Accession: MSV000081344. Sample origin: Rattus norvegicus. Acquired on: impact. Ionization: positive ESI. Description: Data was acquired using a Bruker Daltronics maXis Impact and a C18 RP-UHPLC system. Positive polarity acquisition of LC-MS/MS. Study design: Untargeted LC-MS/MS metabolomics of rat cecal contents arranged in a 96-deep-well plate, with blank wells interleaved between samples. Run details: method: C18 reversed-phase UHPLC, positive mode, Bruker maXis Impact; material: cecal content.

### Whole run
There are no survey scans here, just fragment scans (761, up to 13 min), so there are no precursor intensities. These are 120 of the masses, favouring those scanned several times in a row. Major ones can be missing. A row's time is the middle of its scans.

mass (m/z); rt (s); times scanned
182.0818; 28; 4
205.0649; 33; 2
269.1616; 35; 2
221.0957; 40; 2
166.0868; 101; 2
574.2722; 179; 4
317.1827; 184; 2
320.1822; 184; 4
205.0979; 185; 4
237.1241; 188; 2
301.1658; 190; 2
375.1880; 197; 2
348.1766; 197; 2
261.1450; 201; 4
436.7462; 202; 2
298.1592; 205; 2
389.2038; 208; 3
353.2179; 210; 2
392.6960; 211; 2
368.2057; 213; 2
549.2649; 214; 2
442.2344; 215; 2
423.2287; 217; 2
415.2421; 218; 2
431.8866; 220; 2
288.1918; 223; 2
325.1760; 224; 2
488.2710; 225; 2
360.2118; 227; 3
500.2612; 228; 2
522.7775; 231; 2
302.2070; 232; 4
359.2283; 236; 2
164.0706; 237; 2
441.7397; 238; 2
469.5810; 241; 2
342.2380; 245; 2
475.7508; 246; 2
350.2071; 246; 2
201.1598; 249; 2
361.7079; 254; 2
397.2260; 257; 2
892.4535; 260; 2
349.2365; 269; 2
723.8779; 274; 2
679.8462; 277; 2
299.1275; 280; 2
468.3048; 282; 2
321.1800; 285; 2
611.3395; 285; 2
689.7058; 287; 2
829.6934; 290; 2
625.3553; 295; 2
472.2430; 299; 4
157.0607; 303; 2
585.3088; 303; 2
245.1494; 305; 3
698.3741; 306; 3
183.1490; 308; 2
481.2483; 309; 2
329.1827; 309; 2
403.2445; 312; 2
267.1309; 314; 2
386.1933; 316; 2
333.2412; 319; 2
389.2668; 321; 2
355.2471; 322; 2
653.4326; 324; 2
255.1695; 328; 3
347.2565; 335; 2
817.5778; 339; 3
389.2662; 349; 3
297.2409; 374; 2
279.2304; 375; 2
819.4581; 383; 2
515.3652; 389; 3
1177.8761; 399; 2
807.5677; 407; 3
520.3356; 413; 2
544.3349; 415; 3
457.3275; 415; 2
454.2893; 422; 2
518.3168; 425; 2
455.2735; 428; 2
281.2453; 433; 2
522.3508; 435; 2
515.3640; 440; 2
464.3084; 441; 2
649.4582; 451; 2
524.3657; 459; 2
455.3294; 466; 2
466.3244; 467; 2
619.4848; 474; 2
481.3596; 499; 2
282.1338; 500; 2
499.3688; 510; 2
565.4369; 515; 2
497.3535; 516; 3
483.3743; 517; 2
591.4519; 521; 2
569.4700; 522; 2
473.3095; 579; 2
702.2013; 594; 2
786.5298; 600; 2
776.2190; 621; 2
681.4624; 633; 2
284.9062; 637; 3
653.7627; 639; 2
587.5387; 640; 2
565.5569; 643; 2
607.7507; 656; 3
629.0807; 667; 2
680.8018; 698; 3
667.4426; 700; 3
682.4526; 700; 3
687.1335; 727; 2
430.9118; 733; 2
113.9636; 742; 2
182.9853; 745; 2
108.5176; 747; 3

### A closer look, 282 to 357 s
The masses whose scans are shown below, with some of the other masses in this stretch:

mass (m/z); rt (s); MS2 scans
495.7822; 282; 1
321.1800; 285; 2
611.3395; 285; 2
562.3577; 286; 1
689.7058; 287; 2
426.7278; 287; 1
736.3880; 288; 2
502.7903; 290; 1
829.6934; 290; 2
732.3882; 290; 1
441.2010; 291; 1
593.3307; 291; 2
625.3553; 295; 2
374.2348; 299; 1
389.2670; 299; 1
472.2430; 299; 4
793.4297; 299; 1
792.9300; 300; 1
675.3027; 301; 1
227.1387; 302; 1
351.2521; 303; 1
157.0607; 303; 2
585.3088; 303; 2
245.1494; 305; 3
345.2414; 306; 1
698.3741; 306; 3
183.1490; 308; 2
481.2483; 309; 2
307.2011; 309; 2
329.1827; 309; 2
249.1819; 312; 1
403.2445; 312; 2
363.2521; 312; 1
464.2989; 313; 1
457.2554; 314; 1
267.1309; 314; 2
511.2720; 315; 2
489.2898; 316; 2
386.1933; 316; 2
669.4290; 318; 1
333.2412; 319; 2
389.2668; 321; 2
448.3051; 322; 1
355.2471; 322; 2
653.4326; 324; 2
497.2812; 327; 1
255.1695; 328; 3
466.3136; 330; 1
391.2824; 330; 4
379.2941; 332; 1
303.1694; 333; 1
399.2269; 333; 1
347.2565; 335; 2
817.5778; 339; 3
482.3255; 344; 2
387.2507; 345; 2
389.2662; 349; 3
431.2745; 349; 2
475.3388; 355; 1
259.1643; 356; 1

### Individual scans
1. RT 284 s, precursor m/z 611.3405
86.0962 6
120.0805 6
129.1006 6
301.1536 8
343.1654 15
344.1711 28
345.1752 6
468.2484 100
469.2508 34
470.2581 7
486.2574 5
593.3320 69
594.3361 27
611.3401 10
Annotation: Ion C33H47N4O7+, likely [M+H]+ of C33H46N4O7; structure open. Confidence 0.97. Likely class: Tetrapyrroles and derivatives.
Peak formulas, by exact mass:
  86.0962: C5H12N+
  120.0805: C8H10N+
  129.1006: C6H13N2O+
  301.1536: C17H21N2O3+
  470.2581: C26H36N3O5+
  593.3320: C33H45N4O6+
  611.3401: C33H47N4O7+ (precursor)
Chance of each structure for C33H46N4O7 [M+H]+:
  CCC1C(C=C2NC(Cc3[nH]c(CC4NC(=O)C(C(C)O)=C4C)c(C)c3CCC(=O)O)=C(CCC(=O)O)C2C)NC(=O)C1C 6%
  CC=C1C(O)NC(Cc2[nH]c(C=c3[nH]c(=C(O)C4NC(=O)C(C)C4CC)c(C)c3CCC(=O)O)c(CCC(=O)O)c2C)C1C 6%
  other 88%

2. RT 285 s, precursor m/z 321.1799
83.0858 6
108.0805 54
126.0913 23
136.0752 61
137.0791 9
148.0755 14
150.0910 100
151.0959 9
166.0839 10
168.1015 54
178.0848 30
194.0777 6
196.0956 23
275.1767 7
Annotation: Ion C17H25N2O4+, likely [M+H]+ of C17H24N2O4; structure open. This scan alone may not settle the call. Confidence 0.85.
Peak formulas, by exact mass:
  83.0858: C6H11+
  108.0805: C7H10N+
  126.0913: C7H12NO+
  136.0752: C8H10NO+
  148.0755: C9H10NO+
  150.0910: C9H12NO+
  166.0839: C9H12NO2+
  168.1015: C9H14NO2+
  178.0848: C10H12NO2+
  196.0956: C10H14NO3+
  275.1767: C16H23N2O2+

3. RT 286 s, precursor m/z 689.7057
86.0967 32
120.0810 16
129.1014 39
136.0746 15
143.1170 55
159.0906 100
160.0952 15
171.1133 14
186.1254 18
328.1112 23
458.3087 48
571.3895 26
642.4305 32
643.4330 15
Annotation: Small ions: 86.0967 C5H12N+. Possible markers: 86.0967 (leucine or isoleucine immonium).

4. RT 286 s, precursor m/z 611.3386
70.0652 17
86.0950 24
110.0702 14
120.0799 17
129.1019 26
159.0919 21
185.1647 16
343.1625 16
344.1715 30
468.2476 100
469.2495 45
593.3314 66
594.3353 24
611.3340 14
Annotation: Ion C33H47N4O7+, likely [M+H]+ of C33H46N4O7; structure open. This scan alone may not settle the call. Confidence 0.89.
Peak formulas, by exact mass:
  70.0652: C4H8N+
  86.0950: C5H12N+
  110.0702: C5H8N3+
  120.0799: C8H10N+
  129.1019: C6H13N2O+
  159.0919: C10H11N2+
  185.1647: C10H21N2O+
  593.3314: C33H45N4O6+
  611.3340: C33H47N4O7+ (precursor)

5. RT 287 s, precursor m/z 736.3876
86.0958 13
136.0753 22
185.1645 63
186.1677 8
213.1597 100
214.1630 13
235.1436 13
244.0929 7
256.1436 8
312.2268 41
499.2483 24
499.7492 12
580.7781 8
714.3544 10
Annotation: Small ions: 86.0958 C5H12N+.

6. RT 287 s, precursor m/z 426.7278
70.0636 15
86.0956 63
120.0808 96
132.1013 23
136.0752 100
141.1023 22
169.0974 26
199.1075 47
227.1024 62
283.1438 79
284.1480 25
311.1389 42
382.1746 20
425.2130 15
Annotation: Small ions: 86.0956 C5H12N+, 70.0636 C4H8N+. Possible markers: 86.0956 (leucine or isoleucine immonium), 70.0636 (proline immonium).

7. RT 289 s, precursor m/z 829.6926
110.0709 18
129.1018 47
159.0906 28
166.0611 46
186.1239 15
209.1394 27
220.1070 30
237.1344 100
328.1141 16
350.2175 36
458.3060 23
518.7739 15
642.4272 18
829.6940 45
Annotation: No annotation.

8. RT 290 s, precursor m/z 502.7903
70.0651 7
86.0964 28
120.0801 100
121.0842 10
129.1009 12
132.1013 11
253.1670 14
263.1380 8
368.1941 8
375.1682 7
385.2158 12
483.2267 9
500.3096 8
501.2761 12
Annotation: Small ions: 86.0964 C5H12N+, 70.0651 C4H8N+. Possible markers: 86.0964 (leucine or isoleucine immonium).

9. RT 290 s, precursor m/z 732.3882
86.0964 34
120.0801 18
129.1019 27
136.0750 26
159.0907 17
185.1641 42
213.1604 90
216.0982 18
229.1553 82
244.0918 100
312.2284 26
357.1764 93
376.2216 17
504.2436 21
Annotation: Small ions: 86.0964 C5H12N+. Possible markers: 86.0964 (leucine or isoleucine immonium).

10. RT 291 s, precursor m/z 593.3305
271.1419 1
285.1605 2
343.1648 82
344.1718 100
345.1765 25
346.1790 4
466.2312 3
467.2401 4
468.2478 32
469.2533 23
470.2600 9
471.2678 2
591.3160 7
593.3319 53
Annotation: Ion C33H45N4O6+, likely [M+H]+ of C33H44N4O6; structure open. Confidence 0.88. Likely class: Tetrapyrroles and derivatives.
Peak formulas, by exact mass:
  344.1718: C22H22N3O+
  469.2533: C28H37O6+
  470.2600: C26H36N3O5+
  593.3319: C33H45N4O6+ (precursor)
Chance of each structure for C33H44N4O6 [M+H]+:
  CCC1=C(C)C(=O)NC1CC1=NC(=Cc2[nH]c(CC3NC(=O)C(CC)C3C)c(C)c2CCC(=O)O)C(CCC(=O)O)=C1C (in silico) 12%
  CCC=C(C)C(Cc1[nH]c(C=C2N=C(CC3NC(=O)C(C)=C3CC)C(C)=C2CCC(=O)O)c(CCC(=O)O)c1C)NC=O 4%
  other 84%

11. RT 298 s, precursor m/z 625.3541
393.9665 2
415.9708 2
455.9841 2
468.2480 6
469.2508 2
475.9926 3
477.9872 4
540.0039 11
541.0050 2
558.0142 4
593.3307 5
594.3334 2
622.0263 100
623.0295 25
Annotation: Tentative composition C34H49N4O7+. This scan alone may not settle the call. Much of the strong signal is not assigned to this ion.

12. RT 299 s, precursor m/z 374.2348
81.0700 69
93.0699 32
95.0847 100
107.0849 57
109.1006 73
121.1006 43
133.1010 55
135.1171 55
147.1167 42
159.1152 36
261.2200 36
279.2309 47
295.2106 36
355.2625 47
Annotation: Formula candidates: C19H36NO4S+ 0.52. The first would be C19H35NO4S as [M+H]+. Under C19H36NO4S+: assigned ions: 295.2106 C18H31OS+, 279.2309 C18H31O2+, 261.2200 C18H29O+, 159.1152 C12H15+, 147.1167 C11H15+, 135.1171 C10H15+, 133.1010 C10H13+, 121.1006 C9H13+, 109.1006 C8H13+, 107.0849 C8H11+, 95.0847 C7H11+, 93.0699 C7H9+, 81.0700 C6H9+.

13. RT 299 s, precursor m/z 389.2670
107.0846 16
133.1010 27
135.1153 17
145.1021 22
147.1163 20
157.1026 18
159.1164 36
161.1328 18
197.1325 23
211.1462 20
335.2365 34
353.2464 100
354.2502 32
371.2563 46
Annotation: Ion formula C24H37O4+; adduct and structure open. Confidence 1.00.
Peak formulas, by exact mass:
  107.0846: C8H11+
  133.1010: C10H13+
  135.1153: C10H15+
  145.1021: C11H13+
  147.1163: C11H15+
  159.1164: C12H15+
  161.1328: C12H17+
  197.1325: C15H17+
  211.1462: C16H19+
  335.2365: C24H31O+
  353.2464: C24H33O2+
  371.2563: C24H35O3+

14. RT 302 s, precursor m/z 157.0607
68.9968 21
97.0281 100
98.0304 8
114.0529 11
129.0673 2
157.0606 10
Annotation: Ion formula C6H9N2O3+; adduct and structure open. Possibly formed in the source. Confidence 1.00.
Peak formulas, by exact mass:
  68.9968: C3HO2+
  97.0281: C5H5O2+
  114.0529: C5H8NO2+
  157.0606: C6H9N2O3+ (precursor)

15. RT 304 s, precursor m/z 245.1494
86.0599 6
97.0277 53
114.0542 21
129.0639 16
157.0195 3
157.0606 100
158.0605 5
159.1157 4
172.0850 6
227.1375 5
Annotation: Ion formula C11H21N2O4+; adduct and structure open. Confidence 0.99.
Peak formulas, by exact mass:
  86.0599: C4H8NO+
  97.0277: C5H5O2+
  114.0542: C5H8NO2+
  129.0639: C5H9N2O2+
  157.0606: C6H9N2O3+
  227.1375: C11H19N2O3+

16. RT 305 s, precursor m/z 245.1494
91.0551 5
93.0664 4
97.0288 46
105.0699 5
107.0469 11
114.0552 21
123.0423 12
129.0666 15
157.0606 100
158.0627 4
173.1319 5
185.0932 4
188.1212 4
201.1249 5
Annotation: Ion formula C11H21N2O4+; adduct and structure open. Confidence 0.99.
Peak formulas, by exact mass:
  91.0551: C7H7+
  97.0288: C5H5O2+
  105.0699: C8H9+
  107.0469: C7H7O+
  114.0552: C5H8NO2+
  123.0423: C7H7O2+
  129.0666: C5H9N2O2+
  157.0606: C6H9N2O3+

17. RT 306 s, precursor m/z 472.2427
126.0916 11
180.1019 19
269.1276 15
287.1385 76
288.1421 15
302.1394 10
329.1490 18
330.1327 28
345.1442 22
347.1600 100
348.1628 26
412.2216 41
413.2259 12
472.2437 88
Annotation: Ion C25H34N3O6+, likely [M+H]+ of C25H33N3O6; structure open. Confidence 0.90. Likely class: Tetrapyrroles and derivatives.
Peak formulas, by exact mass:
  126.0916: C7H12NO+
  180.1019: C10H14NO2+
  269.1276: C16H17N2O2+
  287.1385: C16H19N2O3+
  302.1394: C17H20NO4+
  330.1327: C18H20NO5+
  412.2216: C23H30N3O4+
  472.2437: C25H34N3O6+ (precursor)

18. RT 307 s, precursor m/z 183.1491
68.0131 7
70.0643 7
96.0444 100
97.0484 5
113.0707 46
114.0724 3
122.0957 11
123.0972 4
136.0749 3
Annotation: Ion C10H19N2O+, likely [M+H]+ of C10H18N2O; structure open. Confidence 0.82.
Peak formulas, by exact mass:
  68.0131: C3H2NO+
  70.0643: C4H8N+
  96.0444: C5H6NO+
  113.0707: C5H9N2O+
  122.0957: C8H12N+

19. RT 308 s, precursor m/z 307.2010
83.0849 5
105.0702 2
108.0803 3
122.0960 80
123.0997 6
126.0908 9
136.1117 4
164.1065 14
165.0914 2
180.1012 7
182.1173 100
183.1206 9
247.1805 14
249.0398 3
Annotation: Tentative composition C17H27N2O3+. Confidence 0.51.
Peak formulas, by exact mass:
  83.0849: C6H11+
  122.0960: C8H12N+
  126.0908: C7H12NO+
  136.1117: C9H14N+
  164.1065: C10H14NO+
  180.1012: C10H14NO2+
  182.1173: C10H16NO2+
  247.1805: C15H23N2O+

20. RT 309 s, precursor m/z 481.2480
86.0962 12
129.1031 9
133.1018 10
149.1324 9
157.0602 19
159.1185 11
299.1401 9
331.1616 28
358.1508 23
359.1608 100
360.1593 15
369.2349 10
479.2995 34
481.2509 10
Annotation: Small ions: 149.1324 C11H17+, 86.0962 C5H12N+.

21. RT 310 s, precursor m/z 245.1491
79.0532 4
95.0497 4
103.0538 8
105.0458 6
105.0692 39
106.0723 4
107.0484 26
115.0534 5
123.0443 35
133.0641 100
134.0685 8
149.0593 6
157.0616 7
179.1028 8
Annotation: Ion formula C11H21N2O4+; adduct and structure open. This scan alone may not settle the call. Confidence 0.96.
Peak formulas, by exact mass:
  103.0538: C8H7+
  105.0458: C6H5N2+
  105.0692: C8H9+
  107.0484: C7H7O+
  115.0534: C9H7+
  123.0443: C7H7O2+
  133.0641: C9H9O+
  149.0593: C9H9O2+
  157.0616: C6H9N2O3+
  179.1028: C6H15N2O4+

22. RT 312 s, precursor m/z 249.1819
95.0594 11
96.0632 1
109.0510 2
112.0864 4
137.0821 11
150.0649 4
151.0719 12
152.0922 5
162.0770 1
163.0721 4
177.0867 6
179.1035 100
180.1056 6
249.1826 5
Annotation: No annotation.

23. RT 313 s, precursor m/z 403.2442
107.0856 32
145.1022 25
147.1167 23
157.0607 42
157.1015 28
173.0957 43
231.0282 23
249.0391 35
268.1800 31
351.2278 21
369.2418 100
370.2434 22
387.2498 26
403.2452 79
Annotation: Small ions: 107.0856 C8H11+.

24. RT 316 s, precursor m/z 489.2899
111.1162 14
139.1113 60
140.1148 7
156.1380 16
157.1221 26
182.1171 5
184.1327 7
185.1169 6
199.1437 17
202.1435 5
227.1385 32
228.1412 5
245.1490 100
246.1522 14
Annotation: Ion formula C22H41N4O8+; adduct and structure open. Confidence 0.92.
Peak formulas, by exact mass:
  111.1162: C8H15+
  139.1113: C9H15O+
  156.1380: C9H18NO+
  157.1221: C9H17O2+
  182.1171: C10H16NO2+
  184.1327: C10H18NO2+
  185.1169: C10H17O3+
  199.1437: C10H19N2O2+
  202.1435: C10H20NO3+
  227.1385: C11H19N2O3+
  245.1490: C11H21N2O4+

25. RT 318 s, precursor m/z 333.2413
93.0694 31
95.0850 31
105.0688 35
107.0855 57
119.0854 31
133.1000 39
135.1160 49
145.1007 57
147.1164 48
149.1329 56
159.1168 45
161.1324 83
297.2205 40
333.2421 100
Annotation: Ion formula C21H33O3+; adduct and structure open. Confidence 1.00.
Peak formulas, by exact mass:
  93.0694: C7H9+
  95.0850: C7H11+
  105.0688: C8H9+
  107.0855: C8H11+
  119.0854: C9H11+
  133.1000: C10H13+
  135.1160: C10H15+
  145.1007: C11H13+
  147.1164: C11H15+
  149.1329: C11H17+
  159.1168: C12H15+
  161.1324: C12H17+
  297.2205: C21H29O+
  333.2421: C21H33O3+ (precursor)
Chance of each structure:
  CC(=O)C1=CC(O)C2C3CCC4CC(O)CCC4(C)C3CCC12C as [M+H]+ 14%
  CC(=O)C12OC1CC1C3CCC4CC(O)CCC4(C)C3CCC12C as [M+H]+ 9%
  Alfaxalone, CC(=O)C1CCC2C3CCC4CC(O)CCC4(C)C3C(=O)CC12C as [M+H]+ 5%
  CC12CCC3C(CCC4CC(O)CCC43C)C1CC=C2C(=O)CO as [M+H]+ (in silico) 5%
  Tetrahydrodeoxycortisol, CC12CCC(O)CC1CCC1C2CCC2(C)C1CCC2(O)C(=O)CO as [M+H-H2O]+ 3%
  other 64%

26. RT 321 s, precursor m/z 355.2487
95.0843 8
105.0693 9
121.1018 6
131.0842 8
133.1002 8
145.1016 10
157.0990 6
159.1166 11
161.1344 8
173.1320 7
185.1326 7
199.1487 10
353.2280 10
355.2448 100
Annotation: Tentative composition C20H35O5+. Confidence 0.80.
Peak formulas, by exact mass:
  95.0843: C7H11+
  105.0693: C8H9+
  121.1018: C9H13+
  131.0842: C10H11+
  133.1002: C10H13+
  145.1016: C11H13+
  157.0990: C12H13+
  159.1166: C12H15+
  173.1320: C13H17+
  185.1326: C14H17+
  355.2448: C20H35O5+ (precursor)

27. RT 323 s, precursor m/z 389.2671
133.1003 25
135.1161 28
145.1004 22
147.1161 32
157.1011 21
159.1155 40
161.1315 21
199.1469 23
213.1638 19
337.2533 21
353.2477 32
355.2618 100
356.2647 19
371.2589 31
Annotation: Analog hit: 3a,4b,7a-trihydroxy-5b-cholanoic acid | CC(CCC(=O)O)C1CCC2C3C(O)CC4C(O)C(O)CCC4(C)C3CCC12C | [M+H-H2O]+ | delta -2.0157 | -H2. Ion formula C24H37O4+. The formula is firmer than the structure.
Peak formulas, by exact mass:
  133.1003: C10H13+
  135.1161: C10H15+
  145.1004: C11H13+
  147.1161: C11H15+
  157.1011: C12H13+
  159.1155: C12H15+
  161.1315: C12H17+
  199.1469: C15H19+
  213.1638: C16H21+
  353.2477: C24H33O2+
  371.2589: C24H35O3+

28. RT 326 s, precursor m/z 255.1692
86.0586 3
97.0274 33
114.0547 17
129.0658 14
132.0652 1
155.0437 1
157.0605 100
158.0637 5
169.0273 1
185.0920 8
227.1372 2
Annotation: Ion C13H23N2O3+, likely [M+H]+ of C13H22N2O3; structure open. Confidence 0.97. Likely class: Diazines.
Peak formulas, by exact mass:
  97.0274: C5H5O2+
  114.0547: C5H8NO2+
  129.0658: C5H9N2O2+
  157.0605: C6H9N2O3+
  185.0920: C8H13N2O3+

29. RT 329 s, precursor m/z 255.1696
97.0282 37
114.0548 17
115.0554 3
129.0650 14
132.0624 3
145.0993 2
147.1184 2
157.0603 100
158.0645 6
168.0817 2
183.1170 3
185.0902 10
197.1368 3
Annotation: Ion C13H23N2O3+, likely [M+H]+ of C13H22N2O3; structure open. Confidence 0.97. Likely class: Diazines.
Peak formulas, by exact mass:
  97.0282: C5H5O2+
  114.0548: C5H8NO2+
  129.0650: C5H9N2O2+
  157.0603: C6H9N2O3+
  185.0902: C8H13N2O3+

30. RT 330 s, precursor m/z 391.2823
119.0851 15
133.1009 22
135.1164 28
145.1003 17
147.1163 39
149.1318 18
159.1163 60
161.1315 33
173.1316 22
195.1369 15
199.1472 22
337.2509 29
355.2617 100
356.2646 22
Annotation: Ion C24H39O4+, likely [M+H]+ of C24H38O4; structure open. Confidence 0.81. Likely class: Steroids and steroid derivatives.
Peak formulas, by exact mass:
  119.0851: C9H11+
  133.1009: C10H13+
  135.1164: C10H15+
  145.1003: C11H13+
  147.1163: C11H15+
  149.1318: C11H17+
  159.1163: C12H15+
  161.1315: C12H17+
  173.1316: C13H17+
  195.1369: C12H19O2+
  199.1472: C15H19+
  337.2509: C24H33O+
  355.2617: C24H35O2+
Chance of each structure:
  CC(CCC(=O)O)C1CCC2C3CC(=O)C4CC(O)CCC4(C)C3CCC12C as [M+H]+ 16%
  3beta,7beta-Dihydroxychol-5-en-24-oic Acid, CC(CCC(=O)O)C1CCC2C3C(O)C=C4CC(O)CCC4(C)C3CCC12C as [M+H]+ 6%
  Muricholic acid, CC(CCC(=O)O)C1CCC2C3C(O)C(O)C4CC(O)CCC4(C)C3CCC12C as [M+H-H2O]+ 4%
  12alpha-hydroxy-3-oxo-5beta-cholan-24-oate, CC(CCC(=O)O)C1CCC2C3CCC4CC(=O)CCC4(C)C3CC(O)C12C as [M+H]+ 4%
  other 70%

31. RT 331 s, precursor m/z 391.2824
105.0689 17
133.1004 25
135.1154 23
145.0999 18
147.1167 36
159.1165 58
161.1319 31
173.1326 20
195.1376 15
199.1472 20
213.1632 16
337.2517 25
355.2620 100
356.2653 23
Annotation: Ion C24H39O4+, likely [M+H]+ of C24H38O4; structure open. Confidence 0.81. Likely class: Steroids and steroid derivatives.
Peak formulas, by exact mass:
  105.0689: C8H9+
  133.1004: C10H13+
  135.1154: C10H15+
  145.0999: C11H13+
  147.1167: C11H15+
  159.1165: C12H15+
  161.1319: C12H17+
  173.1326: C13H17+
  195.1376: C12H19O2+
  199.1472: C15H19+
  213.1632: C16H21+
  337.2517: C24H33O+
  355.2620: C24H35O2+
Chance of each structure:
  CC(CCC(=O)O)C1CCC2C3CC(=O)C4CC(O)CCC4(C)C3CCC12C as [M+H]+ 16%
  3beta,7beta-Dihydroxychol-5-en-24-oic Acid, CC(CCC(=O)O)C1CCC2C3C(O)C=C4CC(O)CCC4(C)C3CCC12C as [M+H]+ 6%
  Muricholic acid, CC(CCC(=O)O)C1CCC2C3C(O)C(O)C4CC(O)CCC4(C)C3CCC12C as [M+H-H2O]+ 4%
  12alpha-hydroxy-3-oxo-5beta-cholan-24-oate, CC(CCC(=O)O)C1CCC2C3CCC4CC(=O)CCC4(C)C3CC(O)C12C as [M+H]+ 4%
  other 70%

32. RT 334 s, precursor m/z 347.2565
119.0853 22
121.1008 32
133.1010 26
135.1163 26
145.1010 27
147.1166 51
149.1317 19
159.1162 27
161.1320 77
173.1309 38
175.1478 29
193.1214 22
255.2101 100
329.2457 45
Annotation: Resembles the [M+H-2H2O]+ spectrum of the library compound (CC(C(O)CC(=O)O)C1CCC2C3C(O)CC4CC(O)CCC4(C)C3CCC12C, m/z 373.2737); the precursor differs by -C2H2. That gives C22H35O3+. The scaffold is a hypothesis.
Peak formulas, by exact mass:
  119.0853: C9H11+
  121.1008: C9H13+
  133.1010: C10H13+
  135.1163: C10H15+
  145.1010: C11H13+
  147.1166: C11H15+
  149.1317: C11H17+
  159.1162: C12H15+
  161.1320: C12H17+
  173.1309: C13H17+
  175.1478: C13H19+
  193.1214: C12H17O2+
  255.2101: C19H27+
  329.2457: C22H33O2+

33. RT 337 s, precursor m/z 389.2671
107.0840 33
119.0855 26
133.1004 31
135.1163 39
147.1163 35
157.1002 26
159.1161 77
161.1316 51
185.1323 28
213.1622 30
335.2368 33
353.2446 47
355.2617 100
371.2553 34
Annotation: Ion formula C24H37O4+; adduct and structure open. Confidence 0.99.
Peak formulas, by exact mass:
  107.0840: C8H11+
  119.0855: C9H11+
  133.1004: C10H13+
  135.1163: C10H15+
  147.1163: C11H15+
  157.1002: C12H13+
  159.1161: C12H15+
  161.1316: C12H17+
  185.1323: C14H17+
  213.1622: C16H21+
  335.2368: C24H31O+
  353.2446: C24H33O2+
  371.2553: C24H35O3+

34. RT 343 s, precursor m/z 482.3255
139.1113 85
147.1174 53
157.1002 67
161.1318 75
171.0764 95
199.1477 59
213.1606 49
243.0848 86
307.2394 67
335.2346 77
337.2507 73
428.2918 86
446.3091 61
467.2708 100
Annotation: Ion C27H48NO4S+, likely [M+H]+ of C27H47NO4S; structure open. This scan alone may not settle the call. Confidence 0.92.
Peak formulas, by exact mass:
  139.1113: C9H15O+
  147.1174: C11H15+
  157.1002: C12H13+
  161.1318: C12H17+
  199.1477: C15H19+
  213.1606: C16H21+
  243.0848: C15H15OS+
  335.2346: C24H31O+
  446.3091: C27H44NO2S+
Chance of each structure for C27H47NO4S [M+H]+:
  CSCCNC(=O)CCC(C)C1CCC2C3C(O)C(O)C4CC(O)CCC4(C)C3CCC12C 43%
  CSCCNC(=O)CCC(C)C1CCC2C3C(O)CC4CC(O)CCC4(C)C3CC(O)C12C 5%
  other 52%

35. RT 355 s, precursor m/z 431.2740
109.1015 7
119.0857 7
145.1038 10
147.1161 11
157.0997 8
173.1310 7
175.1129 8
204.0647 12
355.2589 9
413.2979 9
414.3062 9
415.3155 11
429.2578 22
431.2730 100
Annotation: Tentative composition C24H40NaO5+. Confidence 0.51.
Peak formulas, by exact mass:
  109.1015: C8H13+
  119.0857: C9H11+
  147.1161: C11H15+
  175.1129: C12H15O+
  431.2730: C24H40NaO5+ (precursor)

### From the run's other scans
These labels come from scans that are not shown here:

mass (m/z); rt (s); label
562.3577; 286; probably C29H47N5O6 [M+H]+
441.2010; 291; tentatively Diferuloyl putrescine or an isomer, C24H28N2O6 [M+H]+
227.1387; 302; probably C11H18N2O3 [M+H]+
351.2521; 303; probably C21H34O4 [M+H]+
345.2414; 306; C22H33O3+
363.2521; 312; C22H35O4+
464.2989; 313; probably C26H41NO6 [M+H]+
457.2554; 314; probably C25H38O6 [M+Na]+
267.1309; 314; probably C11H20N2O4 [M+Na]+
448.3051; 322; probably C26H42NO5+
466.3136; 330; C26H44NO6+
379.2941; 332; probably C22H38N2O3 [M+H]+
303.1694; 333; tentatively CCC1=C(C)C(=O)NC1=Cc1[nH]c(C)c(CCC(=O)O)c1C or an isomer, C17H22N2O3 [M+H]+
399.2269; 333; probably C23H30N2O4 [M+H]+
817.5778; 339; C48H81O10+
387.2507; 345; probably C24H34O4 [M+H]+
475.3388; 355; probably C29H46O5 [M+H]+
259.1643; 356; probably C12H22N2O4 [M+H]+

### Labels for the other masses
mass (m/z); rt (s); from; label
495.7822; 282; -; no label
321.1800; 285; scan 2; probably C17H24N2O4 [M+H]+
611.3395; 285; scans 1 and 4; probably C33H46N4O7 [M+H]+
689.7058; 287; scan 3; no label
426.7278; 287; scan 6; no label
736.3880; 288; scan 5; no label
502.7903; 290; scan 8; no label
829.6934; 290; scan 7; no label
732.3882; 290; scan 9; no label
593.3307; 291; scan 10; probably C33H44N4O6 [M+H]+
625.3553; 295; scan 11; tentatively C34H49N4O7+ (the spectrum may be mixed)
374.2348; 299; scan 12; no label
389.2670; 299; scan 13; C24H37O4+
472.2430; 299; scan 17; probably C25H33N3O6 [M+H]+
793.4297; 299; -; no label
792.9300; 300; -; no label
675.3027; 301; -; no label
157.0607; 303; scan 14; C6H9N2O3+
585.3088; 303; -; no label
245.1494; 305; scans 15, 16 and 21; C11H21N2O4+
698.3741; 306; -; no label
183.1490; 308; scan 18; probably C10H18N2O [M+H]+
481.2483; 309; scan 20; no label
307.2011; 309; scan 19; tentatively C17H27N2O3+
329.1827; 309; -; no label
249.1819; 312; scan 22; no label
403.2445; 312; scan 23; no label
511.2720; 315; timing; probably [2M+Na]+ of the molecule that gives 267.1309 (C11H20N2O4)
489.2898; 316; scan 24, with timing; probably [2M+H]+ of the molecule that gives 267.1309 (C11H20N2O4)
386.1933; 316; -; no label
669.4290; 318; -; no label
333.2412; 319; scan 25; C21H33O3+
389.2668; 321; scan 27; C24H37O4+
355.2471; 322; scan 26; tentatively C20H35O5+
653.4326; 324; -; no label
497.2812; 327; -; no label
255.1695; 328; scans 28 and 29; probably C13H22N2O3 [M+H]+
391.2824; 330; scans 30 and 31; probably C24H38O4 [M+H]+
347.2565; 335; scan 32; C22H35O3+
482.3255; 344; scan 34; probably C27H47NO4S [M+H]+
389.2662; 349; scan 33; C24H37O4+
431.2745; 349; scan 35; tentatively C24H40NaO5+

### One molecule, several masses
- At 314 s, 3 masses probably come from one molecule, C11H20N2O4: 267.1309 [M+Na]+, 489.2898 [2M+H]+ and 511.2720 [2M+Na]+.